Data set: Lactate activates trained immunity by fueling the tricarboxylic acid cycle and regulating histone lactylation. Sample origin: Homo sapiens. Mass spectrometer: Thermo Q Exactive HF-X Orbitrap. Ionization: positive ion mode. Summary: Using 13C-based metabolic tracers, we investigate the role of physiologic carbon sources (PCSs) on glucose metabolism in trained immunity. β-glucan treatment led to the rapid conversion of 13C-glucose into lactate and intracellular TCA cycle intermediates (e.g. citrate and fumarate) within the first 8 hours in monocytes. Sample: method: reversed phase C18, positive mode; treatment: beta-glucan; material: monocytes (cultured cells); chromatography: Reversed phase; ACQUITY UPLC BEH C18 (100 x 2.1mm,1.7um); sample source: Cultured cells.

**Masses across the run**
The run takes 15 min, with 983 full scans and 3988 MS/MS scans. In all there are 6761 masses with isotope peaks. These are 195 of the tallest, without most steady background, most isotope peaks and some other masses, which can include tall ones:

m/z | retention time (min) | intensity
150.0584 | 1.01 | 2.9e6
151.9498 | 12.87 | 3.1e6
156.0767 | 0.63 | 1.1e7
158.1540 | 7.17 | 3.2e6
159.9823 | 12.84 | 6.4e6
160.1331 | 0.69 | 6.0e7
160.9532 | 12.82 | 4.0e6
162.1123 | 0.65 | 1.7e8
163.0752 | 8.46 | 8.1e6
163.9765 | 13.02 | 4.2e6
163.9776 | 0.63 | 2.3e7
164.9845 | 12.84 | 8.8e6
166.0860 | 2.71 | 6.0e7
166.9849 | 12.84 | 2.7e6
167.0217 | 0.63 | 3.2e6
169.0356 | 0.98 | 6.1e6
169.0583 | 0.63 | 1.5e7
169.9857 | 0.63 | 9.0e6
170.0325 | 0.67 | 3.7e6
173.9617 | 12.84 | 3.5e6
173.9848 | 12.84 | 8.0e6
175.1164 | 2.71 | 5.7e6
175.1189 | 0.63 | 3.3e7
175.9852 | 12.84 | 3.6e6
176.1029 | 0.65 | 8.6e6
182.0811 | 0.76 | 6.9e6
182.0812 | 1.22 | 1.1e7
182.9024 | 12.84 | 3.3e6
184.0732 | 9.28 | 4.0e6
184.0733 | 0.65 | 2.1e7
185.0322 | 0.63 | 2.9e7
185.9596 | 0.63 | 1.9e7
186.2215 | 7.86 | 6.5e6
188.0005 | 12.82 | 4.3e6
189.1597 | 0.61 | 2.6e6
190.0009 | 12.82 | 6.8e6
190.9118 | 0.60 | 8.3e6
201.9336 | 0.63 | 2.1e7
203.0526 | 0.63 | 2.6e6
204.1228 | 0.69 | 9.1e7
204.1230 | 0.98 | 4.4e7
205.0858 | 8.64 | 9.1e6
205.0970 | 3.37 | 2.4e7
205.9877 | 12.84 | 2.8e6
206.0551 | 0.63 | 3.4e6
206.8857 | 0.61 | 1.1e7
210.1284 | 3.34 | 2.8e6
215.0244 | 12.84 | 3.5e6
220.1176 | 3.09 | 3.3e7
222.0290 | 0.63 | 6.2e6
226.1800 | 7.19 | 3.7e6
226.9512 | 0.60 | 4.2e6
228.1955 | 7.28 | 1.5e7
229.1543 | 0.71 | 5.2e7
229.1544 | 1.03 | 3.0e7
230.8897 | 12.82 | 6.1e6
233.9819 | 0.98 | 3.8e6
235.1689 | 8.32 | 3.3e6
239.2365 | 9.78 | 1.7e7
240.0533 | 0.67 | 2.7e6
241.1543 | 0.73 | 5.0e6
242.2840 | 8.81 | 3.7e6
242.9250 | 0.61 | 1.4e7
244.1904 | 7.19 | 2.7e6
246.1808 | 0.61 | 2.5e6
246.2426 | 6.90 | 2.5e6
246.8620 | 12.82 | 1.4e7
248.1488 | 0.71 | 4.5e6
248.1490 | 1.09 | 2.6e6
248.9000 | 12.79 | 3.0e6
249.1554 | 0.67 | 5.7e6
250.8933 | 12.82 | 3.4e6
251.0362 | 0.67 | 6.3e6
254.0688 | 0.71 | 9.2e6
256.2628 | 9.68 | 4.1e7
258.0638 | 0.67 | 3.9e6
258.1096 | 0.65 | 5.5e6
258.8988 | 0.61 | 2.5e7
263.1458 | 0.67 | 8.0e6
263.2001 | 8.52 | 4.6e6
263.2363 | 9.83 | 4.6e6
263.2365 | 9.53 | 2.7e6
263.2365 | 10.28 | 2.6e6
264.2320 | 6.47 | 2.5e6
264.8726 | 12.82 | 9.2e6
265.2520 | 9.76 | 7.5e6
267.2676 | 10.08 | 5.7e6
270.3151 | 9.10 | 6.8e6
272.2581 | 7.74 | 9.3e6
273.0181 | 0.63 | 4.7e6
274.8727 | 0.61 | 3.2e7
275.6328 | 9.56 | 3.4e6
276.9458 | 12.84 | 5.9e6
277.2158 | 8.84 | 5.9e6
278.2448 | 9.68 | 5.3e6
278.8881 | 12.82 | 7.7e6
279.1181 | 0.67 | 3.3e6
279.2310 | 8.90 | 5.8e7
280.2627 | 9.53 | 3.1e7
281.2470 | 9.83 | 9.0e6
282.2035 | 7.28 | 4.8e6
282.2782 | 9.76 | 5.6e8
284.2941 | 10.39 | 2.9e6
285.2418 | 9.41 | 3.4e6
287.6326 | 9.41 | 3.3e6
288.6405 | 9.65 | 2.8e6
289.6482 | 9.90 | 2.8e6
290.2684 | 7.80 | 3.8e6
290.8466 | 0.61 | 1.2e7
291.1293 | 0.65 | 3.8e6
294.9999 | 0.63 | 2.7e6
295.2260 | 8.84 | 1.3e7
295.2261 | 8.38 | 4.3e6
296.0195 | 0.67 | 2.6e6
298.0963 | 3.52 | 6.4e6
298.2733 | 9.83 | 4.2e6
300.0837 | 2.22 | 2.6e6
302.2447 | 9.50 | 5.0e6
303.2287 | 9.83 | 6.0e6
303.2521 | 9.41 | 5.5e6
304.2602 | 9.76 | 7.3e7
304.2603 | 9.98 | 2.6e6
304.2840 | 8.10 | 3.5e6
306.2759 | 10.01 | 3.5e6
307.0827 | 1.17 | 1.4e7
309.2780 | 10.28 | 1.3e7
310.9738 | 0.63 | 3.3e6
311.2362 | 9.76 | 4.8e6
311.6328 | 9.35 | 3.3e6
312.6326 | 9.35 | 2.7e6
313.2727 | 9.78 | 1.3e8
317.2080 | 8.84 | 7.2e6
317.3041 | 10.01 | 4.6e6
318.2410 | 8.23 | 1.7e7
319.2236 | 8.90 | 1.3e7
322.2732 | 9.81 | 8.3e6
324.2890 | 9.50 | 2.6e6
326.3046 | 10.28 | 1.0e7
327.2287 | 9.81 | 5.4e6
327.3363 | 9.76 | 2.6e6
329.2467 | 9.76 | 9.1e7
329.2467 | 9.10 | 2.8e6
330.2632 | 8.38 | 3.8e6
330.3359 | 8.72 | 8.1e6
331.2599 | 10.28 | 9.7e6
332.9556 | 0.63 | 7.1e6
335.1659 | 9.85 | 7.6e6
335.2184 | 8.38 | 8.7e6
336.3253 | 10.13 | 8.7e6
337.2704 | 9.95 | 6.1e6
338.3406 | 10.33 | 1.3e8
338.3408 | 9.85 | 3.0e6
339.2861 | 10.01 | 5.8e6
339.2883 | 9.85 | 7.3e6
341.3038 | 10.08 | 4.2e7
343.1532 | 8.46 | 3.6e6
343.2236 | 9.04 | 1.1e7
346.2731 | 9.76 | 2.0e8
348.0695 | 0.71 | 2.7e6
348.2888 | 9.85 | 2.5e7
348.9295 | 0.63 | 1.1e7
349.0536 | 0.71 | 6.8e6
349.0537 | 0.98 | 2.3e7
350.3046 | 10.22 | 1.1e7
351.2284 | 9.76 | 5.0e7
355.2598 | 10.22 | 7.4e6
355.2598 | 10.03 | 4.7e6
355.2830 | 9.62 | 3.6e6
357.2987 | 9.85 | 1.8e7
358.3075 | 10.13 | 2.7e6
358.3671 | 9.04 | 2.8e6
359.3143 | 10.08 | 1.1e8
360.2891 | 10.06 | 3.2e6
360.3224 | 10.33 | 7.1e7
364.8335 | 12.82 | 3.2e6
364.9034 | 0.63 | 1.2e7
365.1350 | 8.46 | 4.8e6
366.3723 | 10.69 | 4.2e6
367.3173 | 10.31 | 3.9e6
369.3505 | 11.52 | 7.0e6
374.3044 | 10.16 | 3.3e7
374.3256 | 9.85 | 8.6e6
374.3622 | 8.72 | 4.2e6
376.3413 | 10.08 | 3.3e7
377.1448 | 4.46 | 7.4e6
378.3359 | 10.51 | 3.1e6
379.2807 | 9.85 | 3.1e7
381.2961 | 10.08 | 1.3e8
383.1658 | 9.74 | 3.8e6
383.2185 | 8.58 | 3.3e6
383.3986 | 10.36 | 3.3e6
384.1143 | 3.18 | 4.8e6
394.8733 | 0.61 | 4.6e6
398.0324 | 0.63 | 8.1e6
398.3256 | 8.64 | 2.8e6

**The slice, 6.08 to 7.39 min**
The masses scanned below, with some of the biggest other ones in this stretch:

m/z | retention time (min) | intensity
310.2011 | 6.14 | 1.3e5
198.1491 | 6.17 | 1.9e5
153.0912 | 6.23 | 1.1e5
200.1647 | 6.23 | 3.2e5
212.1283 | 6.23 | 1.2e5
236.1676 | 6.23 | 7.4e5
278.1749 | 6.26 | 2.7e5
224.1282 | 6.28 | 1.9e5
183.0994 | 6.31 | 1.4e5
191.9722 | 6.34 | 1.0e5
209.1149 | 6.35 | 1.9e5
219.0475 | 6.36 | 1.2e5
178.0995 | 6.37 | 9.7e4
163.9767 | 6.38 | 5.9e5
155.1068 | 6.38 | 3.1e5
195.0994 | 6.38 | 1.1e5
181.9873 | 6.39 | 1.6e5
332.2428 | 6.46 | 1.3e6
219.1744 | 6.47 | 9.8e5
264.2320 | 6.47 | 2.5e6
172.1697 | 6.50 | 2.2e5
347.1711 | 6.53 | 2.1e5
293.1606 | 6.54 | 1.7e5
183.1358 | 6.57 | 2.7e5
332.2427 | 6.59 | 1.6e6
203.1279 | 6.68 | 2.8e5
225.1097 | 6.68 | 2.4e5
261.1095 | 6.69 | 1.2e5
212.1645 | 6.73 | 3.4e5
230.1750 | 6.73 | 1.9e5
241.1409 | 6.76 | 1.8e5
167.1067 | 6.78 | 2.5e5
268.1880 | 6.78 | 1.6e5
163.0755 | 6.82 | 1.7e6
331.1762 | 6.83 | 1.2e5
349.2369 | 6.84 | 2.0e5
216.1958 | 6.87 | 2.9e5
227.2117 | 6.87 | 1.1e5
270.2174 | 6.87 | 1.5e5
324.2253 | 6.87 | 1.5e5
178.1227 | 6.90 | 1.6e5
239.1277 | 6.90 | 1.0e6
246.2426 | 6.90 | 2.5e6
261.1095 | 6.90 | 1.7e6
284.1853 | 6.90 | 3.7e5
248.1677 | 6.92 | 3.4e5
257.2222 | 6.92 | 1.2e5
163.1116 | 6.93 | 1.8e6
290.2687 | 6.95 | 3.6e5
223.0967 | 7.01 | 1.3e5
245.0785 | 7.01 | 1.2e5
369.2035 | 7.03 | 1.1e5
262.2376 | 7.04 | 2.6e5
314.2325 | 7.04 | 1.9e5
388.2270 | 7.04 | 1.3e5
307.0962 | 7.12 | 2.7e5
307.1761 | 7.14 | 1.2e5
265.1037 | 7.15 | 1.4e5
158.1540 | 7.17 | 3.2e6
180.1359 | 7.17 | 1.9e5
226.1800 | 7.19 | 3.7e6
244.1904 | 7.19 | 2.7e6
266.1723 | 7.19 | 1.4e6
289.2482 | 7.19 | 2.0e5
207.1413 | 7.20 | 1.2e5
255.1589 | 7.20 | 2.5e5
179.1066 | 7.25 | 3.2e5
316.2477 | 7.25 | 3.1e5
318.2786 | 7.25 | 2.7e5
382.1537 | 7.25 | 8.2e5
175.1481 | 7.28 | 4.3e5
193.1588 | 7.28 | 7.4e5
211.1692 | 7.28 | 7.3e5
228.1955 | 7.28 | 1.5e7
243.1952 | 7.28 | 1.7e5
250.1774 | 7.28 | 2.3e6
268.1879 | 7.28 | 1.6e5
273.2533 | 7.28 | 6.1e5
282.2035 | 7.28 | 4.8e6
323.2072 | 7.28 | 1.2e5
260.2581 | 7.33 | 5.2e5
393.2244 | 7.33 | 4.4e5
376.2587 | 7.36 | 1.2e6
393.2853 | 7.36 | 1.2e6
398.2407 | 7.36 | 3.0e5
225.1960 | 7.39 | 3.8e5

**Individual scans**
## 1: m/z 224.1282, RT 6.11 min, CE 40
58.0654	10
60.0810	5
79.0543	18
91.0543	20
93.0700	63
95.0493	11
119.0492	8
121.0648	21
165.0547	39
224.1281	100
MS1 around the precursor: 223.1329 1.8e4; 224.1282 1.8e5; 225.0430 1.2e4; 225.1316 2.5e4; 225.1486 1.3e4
Assigned product ions: 165.0547 C9H9O3+, 121.0648 C8H9O+, 95.0493 C6H7O+, 93.0700 C7H9+, 91.0543 C7H7+, 79.0543 C6H7+. The ion is C12H18NO3+.
Possible structures for C12H18NO3 [M]+ (probability): 10% tyrosine betaine, C[N+](C)(C)C(Cc1ccc(O)cc1)C(=O)O; 5% C[N+](C)(C)CC(OC(=O)O)c1ccccc1 (in silico); 85% other

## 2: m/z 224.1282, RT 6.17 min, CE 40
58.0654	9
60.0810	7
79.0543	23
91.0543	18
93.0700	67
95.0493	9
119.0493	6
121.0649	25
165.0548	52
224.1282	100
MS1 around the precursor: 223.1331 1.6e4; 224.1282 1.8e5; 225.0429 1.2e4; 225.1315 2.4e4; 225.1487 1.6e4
Assigned product ions: 165.0548 C9H9O3+, 121.0649 C8H9O+, 93.0700 C7H9+. The ion is C12H18NO3+.
Possible structures for C12H18NO3 [M]+ (probability): 10% tyrosine betaine, C[N+](C)(C)C(Cc1ccc(O)cc1)C(=O)O; 5% C[N+](C)(C)CC(OC(=O)O)c1ccccc1 (in silico); 85% other

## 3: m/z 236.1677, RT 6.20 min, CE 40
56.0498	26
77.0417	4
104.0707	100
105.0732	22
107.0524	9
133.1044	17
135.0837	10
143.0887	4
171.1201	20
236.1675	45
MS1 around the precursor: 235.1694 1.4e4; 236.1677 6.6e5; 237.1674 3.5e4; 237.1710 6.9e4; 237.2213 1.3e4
Tentative formulas, best first: C11H26NO2S+, score 0.89. If right, neutral C11H25NO2S, [M+H]+. Assuming C11H26NO2S+: fragments: 171.1201 C10H19S+, 135.0837 C6H15OS+, 133.1044 C7H17S+, 107.0524 C4H11OS+, 104.0707 C4H10NO2+, 56.0498 C3H6N+. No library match.

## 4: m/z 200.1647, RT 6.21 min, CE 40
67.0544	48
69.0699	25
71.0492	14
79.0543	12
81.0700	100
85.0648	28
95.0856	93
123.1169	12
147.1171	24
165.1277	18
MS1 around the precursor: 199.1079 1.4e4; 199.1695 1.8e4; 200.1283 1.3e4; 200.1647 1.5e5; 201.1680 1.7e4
Peaks explained: 147.1171 C11H15+, 95.0856 C7H11+, 85.0648 C5H9O+, 81.0700 C6H9+, 69.0699 C5H9+, 67.0544 C5H7+. The ion is C11H22NO2+.

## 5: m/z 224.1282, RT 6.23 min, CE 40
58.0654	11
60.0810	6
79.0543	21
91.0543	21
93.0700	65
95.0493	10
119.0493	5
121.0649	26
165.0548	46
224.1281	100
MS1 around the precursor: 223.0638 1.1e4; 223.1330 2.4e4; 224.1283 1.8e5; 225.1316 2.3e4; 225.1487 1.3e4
Assigned ions: 165.0548 C9H9O3+, 121.0649 C8H9O+, 93.0700 C7H9+. The ion is C12H18NO3+.
Possible structures for C12H18NO3 [M]+ (probability): 10% tyrosine betaine, C[N+](C)(C)C(Cc1ccc(O)cc1)C(=O)O; 5% C[N+](C)(C)CC(OC(=O)O)c1ccccc1 (in silico); 85% other

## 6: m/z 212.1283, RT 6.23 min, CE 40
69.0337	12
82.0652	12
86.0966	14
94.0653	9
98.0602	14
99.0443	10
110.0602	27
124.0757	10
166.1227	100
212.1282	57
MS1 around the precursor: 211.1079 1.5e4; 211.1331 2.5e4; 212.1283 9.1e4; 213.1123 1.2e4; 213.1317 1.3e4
Fragments: 166.1227 C10H16NO+, 110.0602 C6H8NO+, 98.0602 C5H8NO+, 86.0966 C5H12N+, 82.0652 C5H8N+, 69.0337 C4H5O+. Ion C11H18NO3+, likely [M+H]+ of C11H17NO3; structure open. Class: Carboxylic acids and derivatives.
Possible structures for C11H17NO3 [M+H]+ (probability): 41% 4-methyl-2-(pent-4-ynoylamino)pentanoic acid, C#CCCC(=O)NC(CC(C)C)C(=O)O; 59% other

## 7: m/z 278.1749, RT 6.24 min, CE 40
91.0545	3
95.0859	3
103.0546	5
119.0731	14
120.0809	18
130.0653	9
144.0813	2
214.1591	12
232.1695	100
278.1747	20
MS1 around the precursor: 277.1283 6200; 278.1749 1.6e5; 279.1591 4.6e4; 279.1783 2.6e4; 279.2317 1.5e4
Assigned product ions: 232.1695 C15H22NO+, 214.1591 C15H20N+, 130.0653 C9H8N+, 120.0809 C8H10N+. Ion C16H24NO3+, likely [M+H]+ of C16H23NO3; structure open. Class: Carboxylic acids and derivatives.
Possible structures for C16H23NO3 [M+H]+ (probability): 18% CCCCCC(=O)CNC(Cc1ccccc1)C(=O)O (in silico); 82% other

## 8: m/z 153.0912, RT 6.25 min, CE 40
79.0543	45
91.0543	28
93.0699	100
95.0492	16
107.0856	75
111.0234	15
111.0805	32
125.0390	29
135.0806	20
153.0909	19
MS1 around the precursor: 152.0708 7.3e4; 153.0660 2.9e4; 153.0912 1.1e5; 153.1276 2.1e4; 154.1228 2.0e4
The ion is C9H13O2+.

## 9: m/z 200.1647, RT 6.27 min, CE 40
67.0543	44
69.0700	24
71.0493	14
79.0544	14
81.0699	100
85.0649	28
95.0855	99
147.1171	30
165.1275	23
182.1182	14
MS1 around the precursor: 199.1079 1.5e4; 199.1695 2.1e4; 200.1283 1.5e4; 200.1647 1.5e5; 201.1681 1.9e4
Assigned product ions: 147.1171 C11H15+, 95.0855 C7H11+, 81.0699 C6H9+, 67.0543 C5H7+. The ion is C11H22NO2+.

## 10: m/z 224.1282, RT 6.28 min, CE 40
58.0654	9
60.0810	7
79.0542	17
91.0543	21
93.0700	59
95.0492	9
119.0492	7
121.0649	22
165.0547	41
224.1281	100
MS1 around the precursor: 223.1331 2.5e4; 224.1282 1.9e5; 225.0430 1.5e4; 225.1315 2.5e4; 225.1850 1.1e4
Fragment formulas: 165.0547 C9H9O3+, 121.0649 C8H9O+, 93.0700 C7H9+. The ion is C12H18NO3+.
Possible structures for C12H18NO3 [M]+ (probability): 10% tyrosine betaine, C[N+](C)(C)C(Cc1ccc(O)cc1)C(=O)O; 5% C[N+](C)(C)CC(OC(=O)O)c1ccccc1 (in silico); 85% other

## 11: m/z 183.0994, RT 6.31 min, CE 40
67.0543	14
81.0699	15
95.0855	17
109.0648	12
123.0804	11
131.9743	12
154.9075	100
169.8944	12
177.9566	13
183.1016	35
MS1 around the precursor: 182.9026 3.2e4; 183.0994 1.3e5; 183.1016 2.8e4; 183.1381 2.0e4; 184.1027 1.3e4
By mass alone: 109.0648 C7H9O+. No formula scored well. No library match. The spectrum may be mixed.

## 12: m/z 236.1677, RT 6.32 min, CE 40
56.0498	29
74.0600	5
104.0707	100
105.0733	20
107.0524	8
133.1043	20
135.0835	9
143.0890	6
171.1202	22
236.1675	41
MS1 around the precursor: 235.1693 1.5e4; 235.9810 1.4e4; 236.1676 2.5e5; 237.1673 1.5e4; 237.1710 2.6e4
Assigned ions: 104.0707 C4H10NO2+, 56.0498 C3H6N+. Formula only (level 4): ion C11H26NO2S+; adduct uncertain.

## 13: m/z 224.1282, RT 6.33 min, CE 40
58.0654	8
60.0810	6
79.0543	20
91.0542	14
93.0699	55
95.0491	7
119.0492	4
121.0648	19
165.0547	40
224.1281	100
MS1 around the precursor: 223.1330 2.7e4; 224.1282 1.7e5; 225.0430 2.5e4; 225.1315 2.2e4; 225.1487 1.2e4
Peaks explained: 165.0547 C9H9O3+, 121.0648 C8H9O+, 93.0699 C7H9+, 91.0542 C7H7+, 79.0543 C6H7+, 58.0654 C3H8N+. The ion is C12H18NO3+.
Possible structures for C12H18NO3 [M]+ (probability): 10% tyrosine betaine, C[N+](C)(C)C(Cc1ccc(O)cc1)C(=O)O; 5% C[N+](C)(C)CC(OC(=O)O)c1ccccc1 (in silico); 85% other

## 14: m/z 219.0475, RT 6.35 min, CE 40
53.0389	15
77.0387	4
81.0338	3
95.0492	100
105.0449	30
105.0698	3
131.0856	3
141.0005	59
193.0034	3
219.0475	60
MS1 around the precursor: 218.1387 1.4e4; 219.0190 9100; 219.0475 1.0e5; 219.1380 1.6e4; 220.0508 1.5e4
Precursor loses C6H6 to 141.0005. [M+H]+ of C12H10O2S, probably Diphenylsulfone, O=S(=O)(c1ccccc1)c1ccccc1. Class: Benzene and substituted derivatives.
Possible structures for C12H10O2S [M+H]+ (probability): 89% Diphenylsulfone, O=S(=O)(c1ccccc1)c1ccccc1; 11% other

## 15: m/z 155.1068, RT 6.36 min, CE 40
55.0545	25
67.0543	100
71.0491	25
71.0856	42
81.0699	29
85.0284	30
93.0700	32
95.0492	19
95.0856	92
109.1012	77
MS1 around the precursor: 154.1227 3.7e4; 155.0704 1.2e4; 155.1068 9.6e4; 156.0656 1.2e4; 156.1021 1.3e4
Fragments: 109.1012 C8H13+, 95.0856 C7H11+, 71.0856 C5H11+, 67.0543 C5H7+. The ion is C9H15O2+.
Possible structures (probability): 9% 5-pentyl-3H-furan-2-one, CCCCCC1=CCC(=O)O1 as [M+H]+; 6% 4-oxononanoic acid, CCCCCC(=O)CCC(=O)O as [M+H-H2O]+; 85% other

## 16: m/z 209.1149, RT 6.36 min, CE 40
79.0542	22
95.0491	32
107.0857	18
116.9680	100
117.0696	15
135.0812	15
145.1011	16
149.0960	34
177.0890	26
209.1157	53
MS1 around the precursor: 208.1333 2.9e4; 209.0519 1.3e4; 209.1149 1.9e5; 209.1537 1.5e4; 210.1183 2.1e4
Precursor loses CH4O to 177.0890. By mass alone: 135.0812 C9H11O+. No formula scored well. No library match.

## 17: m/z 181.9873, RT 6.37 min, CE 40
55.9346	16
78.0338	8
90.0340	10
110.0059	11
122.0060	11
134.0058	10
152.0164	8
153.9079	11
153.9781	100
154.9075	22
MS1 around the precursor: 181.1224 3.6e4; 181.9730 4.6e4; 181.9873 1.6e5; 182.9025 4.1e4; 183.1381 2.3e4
Reads as inorganic or metal-containing ion.

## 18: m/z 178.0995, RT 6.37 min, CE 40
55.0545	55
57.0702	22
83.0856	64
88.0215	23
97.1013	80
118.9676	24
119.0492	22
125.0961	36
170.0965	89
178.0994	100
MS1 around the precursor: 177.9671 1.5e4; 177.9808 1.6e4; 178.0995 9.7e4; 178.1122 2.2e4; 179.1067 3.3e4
Best ion formula, uncertain: C8H17ClNO+. The call may need more than this one scan. The spectrum may be mixed.
Possible structures for C8H16ClNO [M+H]+ (probability): 28% 8-chlorooctanamide, NC(=O)CCCCCCCCl; 72% other

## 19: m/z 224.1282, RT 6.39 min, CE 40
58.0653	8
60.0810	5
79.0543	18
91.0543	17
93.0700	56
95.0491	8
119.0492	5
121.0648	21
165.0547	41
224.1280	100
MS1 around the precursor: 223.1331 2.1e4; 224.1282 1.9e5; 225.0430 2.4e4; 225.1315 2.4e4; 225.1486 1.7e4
Assigned ions: 165.0547 C9H9O3+, 93.0700 C7H9+. The ion is C12H18NO3+.
Possible structures for C12H18NO3 [M]+ (probability): 10% tyrosine betaine, C[N+](C)(C)C(Cc1ccc(O)cc1)C(=O)O; 5% C[N+](C)(C)CC(OC(=O)O)c1ccccc1 (in silico); 85% other

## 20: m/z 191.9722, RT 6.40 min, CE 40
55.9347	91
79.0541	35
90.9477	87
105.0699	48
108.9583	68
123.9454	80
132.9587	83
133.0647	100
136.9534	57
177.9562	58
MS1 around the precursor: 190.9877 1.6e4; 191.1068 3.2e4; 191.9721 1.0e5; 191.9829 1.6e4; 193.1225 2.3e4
Reads as inorganic or metal-containing ion.

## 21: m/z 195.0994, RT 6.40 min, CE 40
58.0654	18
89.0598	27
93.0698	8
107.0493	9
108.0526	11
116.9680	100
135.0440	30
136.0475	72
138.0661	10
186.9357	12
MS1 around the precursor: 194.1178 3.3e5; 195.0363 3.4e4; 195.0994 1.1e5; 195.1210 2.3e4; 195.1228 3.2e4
By mass alone: 138.0661 C6H8N3O+, 89.0598 C4H9O2+, 58.0654 C3H8N+. Often a marker: 89.0598 (polyethylene glycol unit); isomers are possible. No formula scored well. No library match. The spectrum may be mixed.

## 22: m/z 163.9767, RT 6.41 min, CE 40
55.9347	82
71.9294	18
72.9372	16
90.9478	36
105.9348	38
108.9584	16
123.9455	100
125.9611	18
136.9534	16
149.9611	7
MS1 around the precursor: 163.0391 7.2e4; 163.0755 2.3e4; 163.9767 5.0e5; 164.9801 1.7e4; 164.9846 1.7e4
Reads as inorganic or metal-containing ion.

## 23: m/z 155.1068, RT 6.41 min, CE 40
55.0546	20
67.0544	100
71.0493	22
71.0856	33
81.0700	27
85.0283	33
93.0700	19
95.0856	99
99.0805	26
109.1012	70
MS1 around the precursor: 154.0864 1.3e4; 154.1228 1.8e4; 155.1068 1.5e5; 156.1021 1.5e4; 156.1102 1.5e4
The ion is C9H15O2+.
Possible structures (probability): 9% 5-pentyl-3H-furan-2-one, CCCCCC1=CCC(=O)O1 as [M+H]+; 6% 4-oxononanoic acid, CCCCCC(=O)CCC(=O)O as [M+H-H2O]+; 85% other

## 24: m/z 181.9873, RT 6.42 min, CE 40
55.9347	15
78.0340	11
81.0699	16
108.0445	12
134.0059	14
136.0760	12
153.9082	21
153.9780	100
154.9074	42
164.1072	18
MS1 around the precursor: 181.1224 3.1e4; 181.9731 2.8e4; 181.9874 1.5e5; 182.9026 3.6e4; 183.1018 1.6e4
Reads as inorganic or metal-containing ion.

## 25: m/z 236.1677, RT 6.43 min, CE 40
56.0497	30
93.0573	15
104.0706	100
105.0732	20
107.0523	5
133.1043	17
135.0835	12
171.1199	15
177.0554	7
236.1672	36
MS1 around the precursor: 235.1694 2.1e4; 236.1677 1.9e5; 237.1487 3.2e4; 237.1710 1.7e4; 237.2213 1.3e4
Assigned ions: 171.1199 C10H19S+, 135.0835 C6H15OS+, 133.1043 C7H17S+, 107.0523 C4H11OS+, 104.0706 C4H10NO2+, 56.0497 C3H6N+. The ion is best explained as C11H26NO2S+.

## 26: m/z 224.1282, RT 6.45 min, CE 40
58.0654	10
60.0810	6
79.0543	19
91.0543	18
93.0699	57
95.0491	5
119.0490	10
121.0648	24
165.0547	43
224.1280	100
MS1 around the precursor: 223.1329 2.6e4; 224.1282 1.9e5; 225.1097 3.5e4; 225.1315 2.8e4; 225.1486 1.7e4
Assigned ions: 165.0547 C9H9O3+, 121.0648 C8H9O+, 93.0699 C7H9+, 79.0543 C6H7+. The ion is C12H18NO3+.
Possible structures for C12H18NO3 [M]+ (probability): 10% tyrosine betaine, C[N+](C)(C)C(Cc1ccc(O)cc1)C(=O)O; 5% C[N+](C)(C)CC(OC(=O)O)c1ccccc1 (in silico); 85% other

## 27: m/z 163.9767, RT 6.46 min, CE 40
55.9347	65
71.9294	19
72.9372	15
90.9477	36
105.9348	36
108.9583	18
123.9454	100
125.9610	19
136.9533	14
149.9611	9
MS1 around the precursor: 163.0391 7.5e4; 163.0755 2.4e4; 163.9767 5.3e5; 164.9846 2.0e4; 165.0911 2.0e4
Reads as inorganic or metal-containing ion.

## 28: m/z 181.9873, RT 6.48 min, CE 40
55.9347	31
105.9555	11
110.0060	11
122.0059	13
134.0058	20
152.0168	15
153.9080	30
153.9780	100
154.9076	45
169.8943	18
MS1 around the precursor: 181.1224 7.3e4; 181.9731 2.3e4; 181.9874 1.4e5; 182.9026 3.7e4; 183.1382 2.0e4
Reads as inorganic or metal-containing ion.

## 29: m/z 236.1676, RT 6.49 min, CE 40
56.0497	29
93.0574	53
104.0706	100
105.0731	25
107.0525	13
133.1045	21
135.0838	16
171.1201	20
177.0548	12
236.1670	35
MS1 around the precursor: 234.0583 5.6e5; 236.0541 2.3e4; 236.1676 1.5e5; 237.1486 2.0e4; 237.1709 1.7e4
Tentative formulas, best first: C11H26NO2S+, score 0.88. Assuming C11H26NO2S+: fragment formulas: 104.0706 C4H10NO2+, 56.0497 C3H6N+. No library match.

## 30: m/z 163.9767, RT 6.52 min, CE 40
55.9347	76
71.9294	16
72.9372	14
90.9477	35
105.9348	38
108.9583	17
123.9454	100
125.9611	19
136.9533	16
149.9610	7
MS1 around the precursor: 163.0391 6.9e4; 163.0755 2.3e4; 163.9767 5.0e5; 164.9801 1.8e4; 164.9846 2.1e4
Reads as inorganic or metal-containing ion.

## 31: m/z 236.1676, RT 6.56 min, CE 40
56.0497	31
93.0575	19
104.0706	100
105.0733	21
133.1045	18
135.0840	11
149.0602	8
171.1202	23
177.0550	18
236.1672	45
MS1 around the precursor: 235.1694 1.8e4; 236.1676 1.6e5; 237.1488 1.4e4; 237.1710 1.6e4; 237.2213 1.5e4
Tentative formulas, best first: C11H26NO2S+, score 0.88. Assuming C11H26NO2S+: assigned product ions: 171.1202 C10H19S+, 104.0706 C4H10NO2+, 56.0497 C3H6N+. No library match.

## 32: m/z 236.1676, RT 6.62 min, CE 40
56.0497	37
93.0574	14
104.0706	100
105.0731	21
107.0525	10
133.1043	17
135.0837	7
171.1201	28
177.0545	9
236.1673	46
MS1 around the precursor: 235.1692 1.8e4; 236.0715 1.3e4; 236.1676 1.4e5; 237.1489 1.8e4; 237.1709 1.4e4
Tentative formulas, best first: C11H26NO2S+, score 0.90. Assuming C11H26NO2S+: assigned ions: 104.0706 C4H10NO2+, 56.0497 C3H6N+. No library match.

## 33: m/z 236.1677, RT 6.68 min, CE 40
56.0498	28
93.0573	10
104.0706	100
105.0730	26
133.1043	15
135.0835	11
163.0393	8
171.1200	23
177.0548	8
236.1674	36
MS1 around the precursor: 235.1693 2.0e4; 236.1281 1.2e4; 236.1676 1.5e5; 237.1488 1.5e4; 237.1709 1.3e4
Tentative formulas, best first: C11H26NO2S+, score 0.89. Assuming C11H26NO2S+: assigned ions: 171.1200 C10H19S+, 135.0835 C6H15OS+, 133.1043 C7H17S+, 104.0706 C4H10NO2+, 56.0498 C3H6N+. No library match.

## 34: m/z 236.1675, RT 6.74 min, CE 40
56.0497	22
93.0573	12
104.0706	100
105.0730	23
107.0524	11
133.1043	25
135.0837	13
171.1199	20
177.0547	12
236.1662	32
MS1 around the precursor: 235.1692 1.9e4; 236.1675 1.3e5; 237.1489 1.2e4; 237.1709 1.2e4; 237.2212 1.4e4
Tentative formulas, best first: C11H26NO2S+, score 0.90. Assuming C11H26NO2S+: peaks explained: 171.1199 C10H19S+, 133.1043 C7H17S+, 104.0706 C4H10NO2+, 56.0497 C3H6N+. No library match.

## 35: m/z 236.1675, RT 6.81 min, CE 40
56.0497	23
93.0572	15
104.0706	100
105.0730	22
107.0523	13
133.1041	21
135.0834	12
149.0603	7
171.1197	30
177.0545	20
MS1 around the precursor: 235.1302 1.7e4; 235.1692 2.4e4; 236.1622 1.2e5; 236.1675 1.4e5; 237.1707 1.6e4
Tentative formulas, best first: C11H26NO2S+, score 0.91. Assuming C11H26NO2S+: fragment formulas: 171.1197 C10H19S+, 104.0706 C4H10NO2+. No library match. The spectrum may be mixed.

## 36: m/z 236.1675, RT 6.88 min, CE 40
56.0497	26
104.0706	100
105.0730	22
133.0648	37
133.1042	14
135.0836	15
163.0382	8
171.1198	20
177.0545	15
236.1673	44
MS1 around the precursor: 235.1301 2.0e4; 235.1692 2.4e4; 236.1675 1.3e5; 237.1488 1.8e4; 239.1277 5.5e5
By mass alone: 104.0706 C4H10NO2+. No formula scored well. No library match.

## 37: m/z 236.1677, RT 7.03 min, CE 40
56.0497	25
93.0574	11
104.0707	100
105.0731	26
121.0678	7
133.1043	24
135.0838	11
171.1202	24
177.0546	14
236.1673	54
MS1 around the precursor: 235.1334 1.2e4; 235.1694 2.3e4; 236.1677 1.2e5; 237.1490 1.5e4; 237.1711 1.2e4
Fragment formulas: 133.1043 C7H17S+, 104.0707 C4H10NO2+, 56.0497 C3H6N+. C11H26NO2S+ fits the precursor's mass; [M+H]+ of C11H25NO2S. Structure not assigned.

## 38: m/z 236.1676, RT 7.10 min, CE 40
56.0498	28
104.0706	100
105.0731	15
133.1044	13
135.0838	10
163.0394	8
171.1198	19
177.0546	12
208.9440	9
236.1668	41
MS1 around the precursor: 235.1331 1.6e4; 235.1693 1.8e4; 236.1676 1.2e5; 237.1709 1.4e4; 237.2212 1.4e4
Tentative formulas, best first: C11H26NO2S+, score 0.82. Assuming C11H26NO2S+: assigned ions: 171.1198 C10H19S+, 104.0706 C4H10NO2+, 56.0498 C3H6N+. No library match.

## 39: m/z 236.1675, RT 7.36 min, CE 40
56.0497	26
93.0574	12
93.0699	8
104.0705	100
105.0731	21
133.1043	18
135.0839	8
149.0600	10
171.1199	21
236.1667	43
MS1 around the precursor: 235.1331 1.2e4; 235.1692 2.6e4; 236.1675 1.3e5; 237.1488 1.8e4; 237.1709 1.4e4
Fragment formulas: 171.1199 C10H19S+, 104.0705 C4H10NO2+, 56.0497 C3H6N+. Level 4: C11H26NO2S+.

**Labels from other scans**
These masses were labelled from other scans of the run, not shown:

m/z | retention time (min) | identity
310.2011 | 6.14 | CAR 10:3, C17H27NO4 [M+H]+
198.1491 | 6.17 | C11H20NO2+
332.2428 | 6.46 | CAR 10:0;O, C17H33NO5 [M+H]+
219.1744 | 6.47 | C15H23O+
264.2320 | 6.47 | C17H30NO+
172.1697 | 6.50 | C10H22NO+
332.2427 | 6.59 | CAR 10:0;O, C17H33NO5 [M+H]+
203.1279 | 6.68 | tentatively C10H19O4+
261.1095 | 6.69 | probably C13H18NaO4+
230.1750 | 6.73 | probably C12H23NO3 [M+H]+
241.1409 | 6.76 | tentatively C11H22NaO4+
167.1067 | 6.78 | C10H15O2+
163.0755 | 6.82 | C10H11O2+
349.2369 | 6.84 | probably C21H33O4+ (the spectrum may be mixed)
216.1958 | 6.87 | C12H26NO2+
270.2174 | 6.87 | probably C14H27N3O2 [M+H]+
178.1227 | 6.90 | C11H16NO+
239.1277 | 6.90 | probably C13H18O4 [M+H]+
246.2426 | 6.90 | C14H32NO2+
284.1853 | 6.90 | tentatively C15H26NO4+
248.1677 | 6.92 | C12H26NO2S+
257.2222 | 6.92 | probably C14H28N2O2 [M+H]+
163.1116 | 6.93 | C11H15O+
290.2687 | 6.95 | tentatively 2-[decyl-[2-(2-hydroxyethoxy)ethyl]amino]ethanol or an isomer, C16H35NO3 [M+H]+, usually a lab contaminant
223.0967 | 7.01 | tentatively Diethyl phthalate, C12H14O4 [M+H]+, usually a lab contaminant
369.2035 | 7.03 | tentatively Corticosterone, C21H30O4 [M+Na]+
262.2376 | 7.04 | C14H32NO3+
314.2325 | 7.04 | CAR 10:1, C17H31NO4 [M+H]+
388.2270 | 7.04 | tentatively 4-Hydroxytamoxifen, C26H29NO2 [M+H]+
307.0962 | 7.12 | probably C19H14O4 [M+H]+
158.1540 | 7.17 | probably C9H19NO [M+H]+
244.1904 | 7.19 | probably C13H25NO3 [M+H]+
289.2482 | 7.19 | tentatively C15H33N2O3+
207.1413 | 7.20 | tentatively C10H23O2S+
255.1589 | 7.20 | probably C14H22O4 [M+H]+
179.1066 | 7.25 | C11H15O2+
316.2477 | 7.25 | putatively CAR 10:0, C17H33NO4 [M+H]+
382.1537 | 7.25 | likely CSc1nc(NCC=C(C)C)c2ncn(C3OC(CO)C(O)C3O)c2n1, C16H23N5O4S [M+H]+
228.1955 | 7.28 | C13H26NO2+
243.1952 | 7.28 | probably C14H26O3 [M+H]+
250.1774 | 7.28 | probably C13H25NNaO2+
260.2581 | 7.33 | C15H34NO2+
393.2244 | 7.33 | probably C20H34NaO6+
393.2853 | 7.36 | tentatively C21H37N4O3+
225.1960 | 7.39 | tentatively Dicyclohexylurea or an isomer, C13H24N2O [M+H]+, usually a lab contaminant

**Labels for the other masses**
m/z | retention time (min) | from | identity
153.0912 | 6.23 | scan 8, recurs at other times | C9H13O2+ (perhaps background, or a peak's tail)
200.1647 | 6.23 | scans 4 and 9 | C11H22NO2+
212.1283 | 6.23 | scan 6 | probably C11H17NO3 [M+H]+
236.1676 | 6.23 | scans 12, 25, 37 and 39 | probably C11H25NO2S [M+H]+
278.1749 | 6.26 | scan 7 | probably C16H23NO3 [M+H]+
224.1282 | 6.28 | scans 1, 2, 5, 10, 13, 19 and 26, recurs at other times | C12H18NO3+ (perhaps background, or a peak's tail)
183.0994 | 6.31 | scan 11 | not assigned
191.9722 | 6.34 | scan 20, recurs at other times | probably an inorganic or metal-containing ion (perhaps background, or a peak's tail)
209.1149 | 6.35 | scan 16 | not assigned
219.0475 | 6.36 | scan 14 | likely Diphenylsulfone, C12H10O2S [M+H]+, usually a lab contaminant
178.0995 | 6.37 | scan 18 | tentatively C8H17ClNO+ (the spectrum may be mixed)
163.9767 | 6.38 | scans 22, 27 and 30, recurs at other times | probably an inorganic or metal-containing ion (perhaps background, or a peak's tail)
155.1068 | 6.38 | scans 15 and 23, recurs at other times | C9H15O2+ (perhaps background, or a peak's tail)
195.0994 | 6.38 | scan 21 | not assigned
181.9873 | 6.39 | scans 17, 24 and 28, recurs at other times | probably an inorganic or metal-containing ion (perhaps background, or a peak's tail)
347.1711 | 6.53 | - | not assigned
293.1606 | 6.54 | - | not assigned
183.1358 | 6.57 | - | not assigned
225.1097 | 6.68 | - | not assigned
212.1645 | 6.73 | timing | probably [M+H-H2O]+ of the molecule that gives 230.1750 (C12H23NO3)
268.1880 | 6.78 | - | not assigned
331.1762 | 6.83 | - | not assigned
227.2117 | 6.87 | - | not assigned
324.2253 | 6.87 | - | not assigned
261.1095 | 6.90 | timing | probably [M+Na]+ of the molecule that gives 239.1277 (C13H18O4)
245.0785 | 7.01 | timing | probably [M+Na]+ of the molecule that gives 223.0967 (tentatively Diethyl phthalate), usually a lab contaminant
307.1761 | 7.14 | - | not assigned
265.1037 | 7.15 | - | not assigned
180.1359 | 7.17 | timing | probably [M+Na]+ of the molecule that gives 158.1540 (C9H19NO)
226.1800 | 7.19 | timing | probably [M+H-H2O]+ of the molecule that gives 244.1904 (C13H25NO3)
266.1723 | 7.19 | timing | probably [M+Na]+ of the molecule that gives 244.1904 (C13H25NO3)
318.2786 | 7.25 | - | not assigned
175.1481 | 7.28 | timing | probably [M+H-2H2O]+ of the molecule that gives 228.1955 (C13H22O2)
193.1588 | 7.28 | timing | probably [M+H-H2O]+ of the molecule that gives 228.1955 (C13H22O2)
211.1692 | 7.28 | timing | probably [M+H]+ of the molecule that gives 228.1955 (C13H22O2)
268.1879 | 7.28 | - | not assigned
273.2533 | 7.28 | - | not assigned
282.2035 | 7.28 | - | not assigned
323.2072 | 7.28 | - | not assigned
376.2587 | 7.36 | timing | probably [M+H]+ of the molecule that gives 393.2853 (tentatively C21H33N3O3)
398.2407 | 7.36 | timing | probably [M+Na]+ of the molecule that gives 393.2853 (tentatively C21H33N3O3)

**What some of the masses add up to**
- At 6.73 min, 2 masses probably come from one molecule, C12H23NO3: 230.1750 [M+H]+ and 212.1645 [M+H-H2O]+.
- At 6.90 min, 2 masses probably come from one molecule, C13H18O4: 239.1277 [M+H]+ and 261.1095 [M+Na]+.
- At 7.01 min, 2 masses probably come from one molecule, tentatively Diethyl phthalate (C12H14O4), usually a lab contaminant: 223.0967 [M+H]+ and 245.0785 [M+Na]+.
- At 7.17 min, 2 masses probably come from one molecule, C9H19NO: 158.1540 [M+H]+ and 180.1359 [M+Na]+.
- At 7.19 min, 3 masses probably come from one molecule, C13H25NO3: 244.1904 [M+H]+, 266.1723 [M+Na]+ and 226.1800 [M+H-H2O]+.
- At 7.28 min, 4 masses probably come from one molecule, C13H22O2: 228.1955 [M+NH4]+, 211.1692 [M+H]+, 193.1588 [M+H-H2O]+ and 175.1481 [M+H-2H2O]+.
- At 7.36 min, 3 masses probably come from one molecule, C21H33N3O3: 393.2853 [M+NH4]+, 376.2587 [M+H]+ and 398.2407 [M+Na]+.